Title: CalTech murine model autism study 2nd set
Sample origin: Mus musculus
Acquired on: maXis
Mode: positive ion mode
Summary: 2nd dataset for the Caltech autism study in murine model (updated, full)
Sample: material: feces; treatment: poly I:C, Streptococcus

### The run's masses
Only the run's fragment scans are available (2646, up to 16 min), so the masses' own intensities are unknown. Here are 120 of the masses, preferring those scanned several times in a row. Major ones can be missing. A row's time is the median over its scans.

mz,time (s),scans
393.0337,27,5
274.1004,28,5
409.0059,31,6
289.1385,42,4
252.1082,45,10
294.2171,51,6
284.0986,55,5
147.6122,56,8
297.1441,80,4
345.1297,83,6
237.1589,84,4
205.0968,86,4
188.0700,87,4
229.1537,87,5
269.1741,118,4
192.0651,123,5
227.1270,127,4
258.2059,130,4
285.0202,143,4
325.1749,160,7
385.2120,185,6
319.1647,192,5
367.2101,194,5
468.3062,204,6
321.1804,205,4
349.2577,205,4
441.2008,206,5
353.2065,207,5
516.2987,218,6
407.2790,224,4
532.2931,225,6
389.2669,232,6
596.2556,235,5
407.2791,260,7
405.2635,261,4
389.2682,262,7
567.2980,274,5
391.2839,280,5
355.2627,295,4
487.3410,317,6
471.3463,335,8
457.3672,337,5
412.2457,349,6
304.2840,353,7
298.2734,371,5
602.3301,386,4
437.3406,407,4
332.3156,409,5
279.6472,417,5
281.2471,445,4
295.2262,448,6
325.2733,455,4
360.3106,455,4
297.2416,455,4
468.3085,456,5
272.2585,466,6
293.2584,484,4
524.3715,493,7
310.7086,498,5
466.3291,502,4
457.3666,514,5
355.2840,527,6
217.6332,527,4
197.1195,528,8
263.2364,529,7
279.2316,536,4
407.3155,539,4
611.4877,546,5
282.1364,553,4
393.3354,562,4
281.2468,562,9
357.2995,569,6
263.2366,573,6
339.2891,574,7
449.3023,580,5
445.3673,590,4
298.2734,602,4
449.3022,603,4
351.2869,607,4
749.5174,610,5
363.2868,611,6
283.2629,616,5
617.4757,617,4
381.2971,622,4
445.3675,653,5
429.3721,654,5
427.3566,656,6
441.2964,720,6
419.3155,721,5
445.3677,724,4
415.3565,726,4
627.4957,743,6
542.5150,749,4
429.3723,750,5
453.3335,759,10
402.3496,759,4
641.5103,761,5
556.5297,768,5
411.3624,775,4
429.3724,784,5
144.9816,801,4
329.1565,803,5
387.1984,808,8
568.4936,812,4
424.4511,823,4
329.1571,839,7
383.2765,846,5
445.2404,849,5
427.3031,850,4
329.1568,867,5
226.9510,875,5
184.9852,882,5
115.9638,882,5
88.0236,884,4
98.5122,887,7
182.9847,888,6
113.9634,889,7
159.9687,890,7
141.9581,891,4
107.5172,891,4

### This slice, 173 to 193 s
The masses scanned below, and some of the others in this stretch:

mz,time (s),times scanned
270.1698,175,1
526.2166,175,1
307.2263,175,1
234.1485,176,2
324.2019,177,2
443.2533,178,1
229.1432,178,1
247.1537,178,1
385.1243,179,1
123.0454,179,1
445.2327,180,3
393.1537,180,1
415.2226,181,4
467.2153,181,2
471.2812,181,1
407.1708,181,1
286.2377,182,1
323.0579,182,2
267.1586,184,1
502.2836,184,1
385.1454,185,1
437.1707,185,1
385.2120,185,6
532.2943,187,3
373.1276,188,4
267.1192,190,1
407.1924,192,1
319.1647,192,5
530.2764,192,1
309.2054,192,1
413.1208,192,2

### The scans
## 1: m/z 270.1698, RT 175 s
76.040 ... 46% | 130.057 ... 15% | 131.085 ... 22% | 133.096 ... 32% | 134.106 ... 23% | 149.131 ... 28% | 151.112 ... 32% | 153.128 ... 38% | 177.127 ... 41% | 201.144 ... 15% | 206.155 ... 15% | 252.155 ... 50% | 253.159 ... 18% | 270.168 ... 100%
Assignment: Best ion formula, uncertain: C14H24NO4+.

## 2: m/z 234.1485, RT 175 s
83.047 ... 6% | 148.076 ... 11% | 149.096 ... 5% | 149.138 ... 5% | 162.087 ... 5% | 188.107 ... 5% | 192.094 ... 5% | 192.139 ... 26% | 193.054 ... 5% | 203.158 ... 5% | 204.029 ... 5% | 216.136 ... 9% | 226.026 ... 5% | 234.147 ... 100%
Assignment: Precursor loses C2H2O to 192.139, C2H6O to 188.107. Low-mass fragments fit 149.096 C10H13O+. Formula: undetermined. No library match.

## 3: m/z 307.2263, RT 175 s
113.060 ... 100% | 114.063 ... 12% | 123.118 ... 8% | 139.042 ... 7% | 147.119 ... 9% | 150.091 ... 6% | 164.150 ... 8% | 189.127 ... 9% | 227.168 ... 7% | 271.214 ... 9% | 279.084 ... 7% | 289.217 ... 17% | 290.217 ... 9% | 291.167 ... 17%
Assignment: The ion is C19H31O3+.
Peaks: m/z 113.060 C6H9O2+; m/z 189.127 C13H17O+; m/z 289.217 C19H29O2+
Structure candidates for C19H30O3 [M+H]+, most likely first: Oxandrolone, CC12COC(=O)CC1CCC1C2CCC2(C)C1CCC2(C)O (25%); none of these (75%)

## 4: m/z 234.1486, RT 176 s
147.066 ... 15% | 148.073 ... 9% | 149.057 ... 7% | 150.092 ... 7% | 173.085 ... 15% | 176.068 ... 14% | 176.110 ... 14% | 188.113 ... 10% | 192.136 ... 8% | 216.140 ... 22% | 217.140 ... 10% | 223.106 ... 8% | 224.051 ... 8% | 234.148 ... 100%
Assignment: Best ion formula, uncertain: C14H20NO2+.

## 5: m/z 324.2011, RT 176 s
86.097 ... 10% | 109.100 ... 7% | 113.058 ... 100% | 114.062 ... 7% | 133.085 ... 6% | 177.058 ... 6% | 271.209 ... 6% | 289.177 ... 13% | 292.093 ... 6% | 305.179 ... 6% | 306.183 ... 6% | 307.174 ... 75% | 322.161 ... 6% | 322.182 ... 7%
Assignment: Precursor loses NH3 to 307.174. Low-mass fragments fit 86.097 C5H12N+. Formula: undetermined. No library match.

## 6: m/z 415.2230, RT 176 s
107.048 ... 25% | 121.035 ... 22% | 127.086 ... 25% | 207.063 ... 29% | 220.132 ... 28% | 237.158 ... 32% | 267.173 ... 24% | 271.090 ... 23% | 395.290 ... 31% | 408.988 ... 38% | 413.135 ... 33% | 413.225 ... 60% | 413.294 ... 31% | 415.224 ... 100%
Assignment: Best ion formula, uncertain: C23H31N2O5+. A better scan would help confirm this. Much of the strong signal is not assigned to this ion.

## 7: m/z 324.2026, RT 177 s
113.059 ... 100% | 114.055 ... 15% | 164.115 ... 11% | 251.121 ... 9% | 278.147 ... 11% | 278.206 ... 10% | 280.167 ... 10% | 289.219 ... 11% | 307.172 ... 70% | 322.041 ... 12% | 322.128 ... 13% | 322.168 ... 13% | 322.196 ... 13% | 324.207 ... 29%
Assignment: Low-mass fragments fit 114.055 C5H8NO2+. Formula: undetermined. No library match.

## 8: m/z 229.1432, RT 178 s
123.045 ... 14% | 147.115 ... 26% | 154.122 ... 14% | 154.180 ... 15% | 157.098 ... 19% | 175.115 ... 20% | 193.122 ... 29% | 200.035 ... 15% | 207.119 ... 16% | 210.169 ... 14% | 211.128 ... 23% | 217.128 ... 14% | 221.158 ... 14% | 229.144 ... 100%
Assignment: Best ion formula, uncertain: C12H21O4+. Much of the strong signal is not assigned to this ion.

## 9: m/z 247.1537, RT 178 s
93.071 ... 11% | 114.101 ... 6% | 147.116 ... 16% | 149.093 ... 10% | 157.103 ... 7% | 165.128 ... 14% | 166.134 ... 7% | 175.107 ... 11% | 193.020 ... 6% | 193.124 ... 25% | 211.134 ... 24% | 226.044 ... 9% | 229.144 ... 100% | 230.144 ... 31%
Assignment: The ion is C12H23O5+. Another ion of the same compound would help confirm this.
Peaks: m/z 147.116 C11H15+; m/z 165.128 C11H17O+; m/z 229.144 C12H21O4+

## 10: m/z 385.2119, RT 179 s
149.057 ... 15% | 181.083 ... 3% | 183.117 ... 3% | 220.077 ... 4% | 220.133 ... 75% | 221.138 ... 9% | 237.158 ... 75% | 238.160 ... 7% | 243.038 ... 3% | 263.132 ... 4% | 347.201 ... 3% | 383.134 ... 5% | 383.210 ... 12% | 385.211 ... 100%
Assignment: Best ion formula, uncertain: C22H29N2O4+. A better scan would help confirm this.

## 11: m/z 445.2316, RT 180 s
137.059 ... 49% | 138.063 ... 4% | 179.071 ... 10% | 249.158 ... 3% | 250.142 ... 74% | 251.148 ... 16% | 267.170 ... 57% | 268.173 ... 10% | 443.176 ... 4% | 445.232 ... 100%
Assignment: The ion is C24H33N2O6+.
Peaks: m/z 137.059 C8H9O2+; m/z 179.071 C10H11O3+; m/z 267.170 C14H23N2O3+; m/z 445.232 C24H33N2O6+ (precursor)

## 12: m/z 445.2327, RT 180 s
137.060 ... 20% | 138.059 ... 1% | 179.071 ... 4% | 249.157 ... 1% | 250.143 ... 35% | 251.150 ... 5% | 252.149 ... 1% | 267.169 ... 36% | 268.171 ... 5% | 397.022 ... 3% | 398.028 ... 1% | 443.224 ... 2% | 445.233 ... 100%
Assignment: Tentatively JBIR-94, COc1cc(CCC(=O)NCCCCNC(=O)CCc2ccc(O)c(OC)c2)ccc1O (C24H32N2O6, [M+H]+).
Peaks: m/z 137.060 C8H9O2+; m/z 179.071 C10H11O3+; m/z 250.143 C14H20NO3+; m/z 267.169 C14H23N2O3+; m/z 445.233 C24H33N2O6+ (precursor)
Structure candidates for C24H32N2O6 [M+H]+, most likely first: JBIR-94, COc1cc(CCC(=O)NCCCCNC(=O)CCc2ccc(O)c(OC)c2)ccc1O (65%); none of these (35%)

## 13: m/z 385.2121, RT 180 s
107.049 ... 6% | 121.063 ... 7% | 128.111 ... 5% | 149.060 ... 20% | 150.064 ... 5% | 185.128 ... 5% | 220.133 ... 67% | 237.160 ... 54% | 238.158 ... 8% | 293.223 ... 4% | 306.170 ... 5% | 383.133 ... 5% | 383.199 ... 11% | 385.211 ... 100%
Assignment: The ion is C22H29N2O4+.
Peaks: m/z 107.049 C7H7O+; m/z 149.060 C9H9O2+; m/z 185.128 C9H17N2O2+; m/z 220.133 C13H18NO2+; m/z 237.160 C13H21N2O2+; m/z 306.170 C17H24NO4+; m/z 385.211 C22H29N2O4+ (precursor)

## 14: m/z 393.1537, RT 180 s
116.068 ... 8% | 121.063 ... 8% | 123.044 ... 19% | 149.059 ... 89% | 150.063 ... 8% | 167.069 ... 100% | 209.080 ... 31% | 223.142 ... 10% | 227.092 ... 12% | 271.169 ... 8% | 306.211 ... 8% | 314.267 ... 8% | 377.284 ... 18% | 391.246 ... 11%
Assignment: The ion is C20H25O8+.
Peaks: m/z 123.044 C7H7O2+; m/z 149.059 C9H9O2+; m/z 167.069 C9H11O3+; m/z 209.080 C11H13O4+; m/z 227.092 C11H15O5+; m/z 271.169 C18H23O2+

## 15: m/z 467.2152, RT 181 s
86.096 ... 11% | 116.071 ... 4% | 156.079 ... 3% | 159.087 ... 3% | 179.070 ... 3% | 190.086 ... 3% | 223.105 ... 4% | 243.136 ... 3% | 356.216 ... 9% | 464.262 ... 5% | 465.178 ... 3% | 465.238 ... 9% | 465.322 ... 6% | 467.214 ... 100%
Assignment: Elutes with scan 12, and together they fit one molecule, C24H32N2O6, as [M+H]+ there and [M+Na]+ here. The ion is then C24H32N2NaO6+.

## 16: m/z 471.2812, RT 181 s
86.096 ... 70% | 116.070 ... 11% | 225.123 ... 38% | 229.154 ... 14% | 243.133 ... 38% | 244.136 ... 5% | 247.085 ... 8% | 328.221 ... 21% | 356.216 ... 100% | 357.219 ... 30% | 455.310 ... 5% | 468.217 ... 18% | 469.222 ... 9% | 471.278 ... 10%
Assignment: Likely formula C22H38N4O7 ([M+H]+, ion C22H39N4O7+).
Peaks: m/z 86.096 C5H12N+; m/z 116.070 C5H10NO2+; m/z 225.123 C11H17N2O3+; m/z 229.154 C11H21N2O3+; m/z 243.133 C11H19N2O4+; m/z 247.085 C16H11N2O+; m/z 356.216 C17H30N3O5+; m/z 471.278 C22H39N4O7+ (precursor)

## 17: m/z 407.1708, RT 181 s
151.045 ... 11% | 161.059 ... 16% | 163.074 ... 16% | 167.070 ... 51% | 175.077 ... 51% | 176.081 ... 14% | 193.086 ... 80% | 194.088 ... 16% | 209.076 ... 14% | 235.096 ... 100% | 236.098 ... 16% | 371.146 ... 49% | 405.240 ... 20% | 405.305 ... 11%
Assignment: Best ion formula, uncertain: C21H27O8+. A better scan would help confirm this.

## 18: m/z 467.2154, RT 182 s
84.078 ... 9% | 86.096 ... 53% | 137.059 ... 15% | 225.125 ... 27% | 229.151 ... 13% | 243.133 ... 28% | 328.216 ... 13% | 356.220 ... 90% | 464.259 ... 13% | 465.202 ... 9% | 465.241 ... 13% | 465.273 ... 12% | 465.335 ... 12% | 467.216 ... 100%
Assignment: Elutes with scan 12, and the two masses fit one molecule, C24H32N2O6, as [M+H]+ there and [M+Na]+ here. So this ion is probably C24H32N2NaO6+.
Peaks: m/z 86.096 C5H12N+; m/z 137.059 C8H9O2+; m/z 225.125 C14H18NaO+; m/z 229.151 C9H22N2NaO3+; m/z 243.133 C11H19N2O4+; m/z 467.216 C24H32N2NaO6+ (precursor)

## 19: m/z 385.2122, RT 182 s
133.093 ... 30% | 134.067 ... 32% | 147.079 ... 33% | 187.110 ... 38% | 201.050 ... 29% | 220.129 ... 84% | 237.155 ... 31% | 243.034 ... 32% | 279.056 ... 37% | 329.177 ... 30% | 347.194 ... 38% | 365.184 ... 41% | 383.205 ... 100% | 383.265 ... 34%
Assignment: Formula: undetermined. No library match.

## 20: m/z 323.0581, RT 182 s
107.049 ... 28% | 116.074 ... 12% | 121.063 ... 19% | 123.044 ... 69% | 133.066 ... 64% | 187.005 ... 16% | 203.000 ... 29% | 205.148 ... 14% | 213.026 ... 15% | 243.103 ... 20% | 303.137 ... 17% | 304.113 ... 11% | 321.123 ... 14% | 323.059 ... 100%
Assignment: Best ion formula, uncertain: C15H15O6S+. A better scan would help confirm this.

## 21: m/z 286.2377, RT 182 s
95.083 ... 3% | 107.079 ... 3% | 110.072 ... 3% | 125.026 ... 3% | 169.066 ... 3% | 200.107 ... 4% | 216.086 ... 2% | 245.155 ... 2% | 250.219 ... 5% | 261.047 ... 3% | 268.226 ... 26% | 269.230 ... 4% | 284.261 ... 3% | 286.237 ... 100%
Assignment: Best ion formula, uncertain: C16H32NO3+.
Peaks: m/z 268.226 C16H30NO2+; m/z 286.237 C16H32NO3+ (precursor)

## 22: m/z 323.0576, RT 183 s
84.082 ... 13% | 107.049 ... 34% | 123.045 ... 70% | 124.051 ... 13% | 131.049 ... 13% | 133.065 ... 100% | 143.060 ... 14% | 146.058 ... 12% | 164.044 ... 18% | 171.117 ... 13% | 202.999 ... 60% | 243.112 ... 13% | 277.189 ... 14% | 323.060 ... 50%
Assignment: Low-mass fragments fit 171.117 C13H15+, 143.060 C9H7N2+, 107.049 C7H7O+. Formula: undetermined. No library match.

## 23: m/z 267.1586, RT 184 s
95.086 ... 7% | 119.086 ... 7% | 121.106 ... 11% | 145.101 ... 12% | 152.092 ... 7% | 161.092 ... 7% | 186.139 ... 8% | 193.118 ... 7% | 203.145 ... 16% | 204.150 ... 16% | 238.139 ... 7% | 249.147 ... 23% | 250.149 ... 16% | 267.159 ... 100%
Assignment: The ion is C15H23O4+.

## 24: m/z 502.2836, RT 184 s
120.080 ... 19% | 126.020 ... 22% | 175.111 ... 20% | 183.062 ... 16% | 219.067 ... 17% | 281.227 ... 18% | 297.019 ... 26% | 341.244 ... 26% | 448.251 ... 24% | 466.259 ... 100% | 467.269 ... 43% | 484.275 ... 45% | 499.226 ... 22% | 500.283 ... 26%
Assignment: Best ion formula, uncertain: C25H44NO7S+.

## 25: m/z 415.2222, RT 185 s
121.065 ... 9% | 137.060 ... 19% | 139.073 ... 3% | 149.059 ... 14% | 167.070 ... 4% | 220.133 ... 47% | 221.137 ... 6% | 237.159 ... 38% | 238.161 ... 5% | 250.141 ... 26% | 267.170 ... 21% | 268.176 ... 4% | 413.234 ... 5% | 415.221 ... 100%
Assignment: Likely formula C23H30N2O5 ([M+H]+, ion C23H31N2O5+). Likely class: Phenols.
Peaks: m/z 121.065 C8H9O+; m/z 137.060 C8H9O2+; m/z 149.059 C9H9O2+; m/z 167.070 C9H11O3+; m/z 220.133 C13H18NO2+; m/z 237.159 C13H21N2O2+; m/z 267.170 C14H23N2O3+; m/z 415.221 C23H31N2O5+ (precursor)
Structure candidates for C23H30N2O5 [M+H]+, most likely first: COc1cc(CCC(=O)NCCCCNC(=O)CCc2ccc(O)cc2)ccc1O (in silico) (20%); none of these (80%)

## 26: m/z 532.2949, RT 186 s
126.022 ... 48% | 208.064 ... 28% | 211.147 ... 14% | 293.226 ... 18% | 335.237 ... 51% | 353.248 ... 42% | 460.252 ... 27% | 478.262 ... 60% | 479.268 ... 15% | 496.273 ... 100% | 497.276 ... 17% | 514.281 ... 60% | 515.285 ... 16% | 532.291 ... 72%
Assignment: Likely formula C26H45NO8S ([M+H]+, ion C26H46NO8S+). A better scan would help confirm this.
Peaks: m/z 126.022 C2H8NO3S+; m/z 208.064 C7H14NO4S+; m/z 211.147 C16H19+; m/z 335.237 C24H31O+; m/z 353.248 C24H33O2+; m/z 460.252 C26H38NO4S+; m/z 478.262 C26H40NO5S+; m/z 496.273 C26H42NO6S+; m/z 514.281 C26H44NO7S+; m/z 532.291 C26H46NO8S+ (precursor)

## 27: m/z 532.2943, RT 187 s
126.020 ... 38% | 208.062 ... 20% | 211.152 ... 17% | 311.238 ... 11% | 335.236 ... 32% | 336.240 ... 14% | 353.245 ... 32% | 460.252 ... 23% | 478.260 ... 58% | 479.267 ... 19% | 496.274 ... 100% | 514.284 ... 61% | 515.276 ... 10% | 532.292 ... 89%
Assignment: Likely formula C26H45NO8S ([M+H]+, ion C26H46NO8S+).
Peaks: m/z 211.152 C13H23S+; m/z 335.236 C24H31O+; m/z 460.252 C26H38NO4S+; m/z 478.260 C26H40NO5S+; m/z 479.267 C23H43O8S+; m/z 496.274 C26H42NO6S+; m/z 514.284 C26H44NO7S+; m/z 532.292 C26H46NO8S+ (precursor)

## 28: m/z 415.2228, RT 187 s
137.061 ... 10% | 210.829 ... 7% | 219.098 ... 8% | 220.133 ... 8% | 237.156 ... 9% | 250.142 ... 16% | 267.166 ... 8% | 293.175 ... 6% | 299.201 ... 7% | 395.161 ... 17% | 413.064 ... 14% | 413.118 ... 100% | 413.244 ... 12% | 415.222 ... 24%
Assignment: The ion is C23H31N2O5+. A better scan would help confirm this. Much of the strong signal is not assigned to this ion.

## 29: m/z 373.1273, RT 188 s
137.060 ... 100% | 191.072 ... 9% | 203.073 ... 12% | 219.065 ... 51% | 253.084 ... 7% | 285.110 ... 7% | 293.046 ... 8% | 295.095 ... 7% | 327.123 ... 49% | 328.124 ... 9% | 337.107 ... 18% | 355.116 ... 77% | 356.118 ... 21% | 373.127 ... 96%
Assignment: Likely formula C20H20O7 ([M+H]+, ion C20H21O7+).
Peaks: m/z 137.060 C8H9O2+; m/z 219.065 C12H11O4+; m/z 327.123 C19H19O5+; m/z 337.107 C20H17O5+; m/z 355.116 C20H19O6+; m/z 373.127 C20H21O7+ (precursor)

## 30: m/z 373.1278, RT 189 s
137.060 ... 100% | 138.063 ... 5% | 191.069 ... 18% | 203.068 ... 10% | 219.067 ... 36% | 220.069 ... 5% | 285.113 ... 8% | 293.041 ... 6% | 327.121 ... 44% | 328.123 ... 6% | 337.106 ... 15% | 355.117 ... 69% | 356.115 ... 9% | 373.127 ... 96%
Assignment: Likely formula C20H20O7 ([M+H]+, ion C20H21O7+).
Peaks: m/z 137.060 C8H9O2+; m/z 285.113 C17H17O4+; m/z 327.121 C19H19O5+; m/z 337.106 C20H17O5+; m/z 355.117 C20H19O6+; m/z 373.127 C20H21O7+ (precursor)

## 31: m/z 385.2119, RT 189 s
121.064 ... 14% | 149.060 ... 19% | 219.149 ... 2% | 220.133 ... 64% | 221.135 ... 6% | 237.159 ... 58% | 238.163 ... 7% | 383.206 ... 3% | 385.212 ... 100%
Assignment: The ion is C22H29N2O4+.
Peaks: m/z 121.064 C8H9O+; m/z 149.060 C9H9O2+; m/z 220.133 C13H18NO2+; m/z 237.159 C13H21N2O2+; m/z 385.212 C22H29N2O4+ (precursor)

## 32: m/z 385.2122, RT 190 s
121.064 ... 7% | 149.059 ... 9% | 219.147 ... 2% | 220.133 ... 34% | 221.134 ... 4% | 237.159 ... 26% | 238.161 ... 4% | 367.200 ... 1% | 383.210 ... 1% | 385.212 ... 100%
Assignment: The ion is C22H29N2O4+.
Peaks: m/z 121.064 C8H9O+; m/z 149.059 C9H9O2+; m/z 220.133 C13H18NO2+; m/z 237.159 C13H21N2O2+

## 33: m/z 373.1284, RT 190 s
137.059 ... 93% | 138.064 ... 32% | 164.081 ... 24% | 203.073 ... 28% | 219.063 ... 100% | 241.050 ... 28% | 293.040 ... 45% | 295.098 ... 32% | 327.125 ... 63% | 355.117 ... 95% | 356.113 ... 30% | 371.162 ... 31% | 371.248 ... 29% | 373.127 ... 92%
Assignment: Best ion formula, uncertain: C20H21O7+. A better scan would help confirm this.

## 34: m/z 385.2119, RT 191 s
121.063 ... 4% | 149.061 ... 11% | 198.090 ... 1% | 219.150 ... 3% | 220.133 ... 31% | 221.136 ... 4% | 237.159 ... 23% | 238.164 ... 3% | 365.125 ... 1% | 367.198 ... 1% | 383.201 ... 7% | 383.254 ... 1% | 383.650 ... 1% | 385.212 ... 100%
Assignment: Best ion formula, uncertain: C22H29N2O4+. A better scan would help confirm this.
Peaks: m/z 220.133 C13H18NO2+; m/z 237.159 C13H21N2O2+; m/z 385.212 C22H29N2O4+ (precursor)

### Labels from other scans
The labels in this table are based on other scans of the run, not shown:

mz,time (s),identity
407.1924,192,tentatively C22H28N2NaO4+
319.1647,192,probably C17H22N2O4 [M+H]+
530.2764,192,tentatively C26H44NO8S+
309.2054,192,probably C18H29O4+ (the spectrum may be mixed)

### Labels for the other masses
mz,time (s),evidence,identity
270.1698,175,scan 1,tentatively C14H24NO4+
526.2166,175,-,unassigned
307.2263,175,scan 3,C19H31O3+
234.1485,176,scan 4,tentatively C14H20NO2+
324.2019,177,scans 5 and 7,unassigned
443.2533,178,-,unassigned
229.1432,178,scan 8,tentatively C12H21O4+ (the spectrum may be mixed)
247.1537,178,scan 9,probably C12H23O5+
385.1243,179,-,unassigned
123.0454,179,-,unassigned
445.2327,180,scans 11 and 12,"tentatively JBIR-94, C24H32N2O6 [M+H]+"
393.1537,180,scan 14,C20H25O8+
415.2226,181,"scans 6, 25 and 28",probably C23H30N2O5 [M+H]+
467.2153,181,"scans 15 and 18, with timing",probably [M+Na]+ of the molecule that gives 445.2327 (tentatively JBIR-94)
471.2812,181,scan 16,probably C22H38N4O7 [M+H]+
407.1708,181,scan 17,tentatively C21H27O8+
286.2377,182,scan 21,tentatively C16H32NO3+
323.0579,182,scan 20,tentatively C15H15O6S+
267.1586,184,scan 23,probably C15H23O4+
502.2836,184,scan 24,tentatively C25H44NO7S+
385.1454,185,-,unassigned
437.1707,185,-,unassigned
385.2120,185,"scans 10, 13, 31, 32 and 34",tentatively C22H29N2O4+
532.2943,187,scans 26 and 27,probably C26H45NO8S [M+H]+
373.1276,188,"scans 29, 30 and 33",probably C20H20O7 [M+H]+
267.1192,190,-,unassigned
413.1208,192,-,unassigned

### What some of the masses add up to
- At 180 s, 2 masses probably come from one molecule, tentatively JBIR-94 (C24H32N2O6): 445.2327 [M+H]+ and 467.2153 [M+Na]+.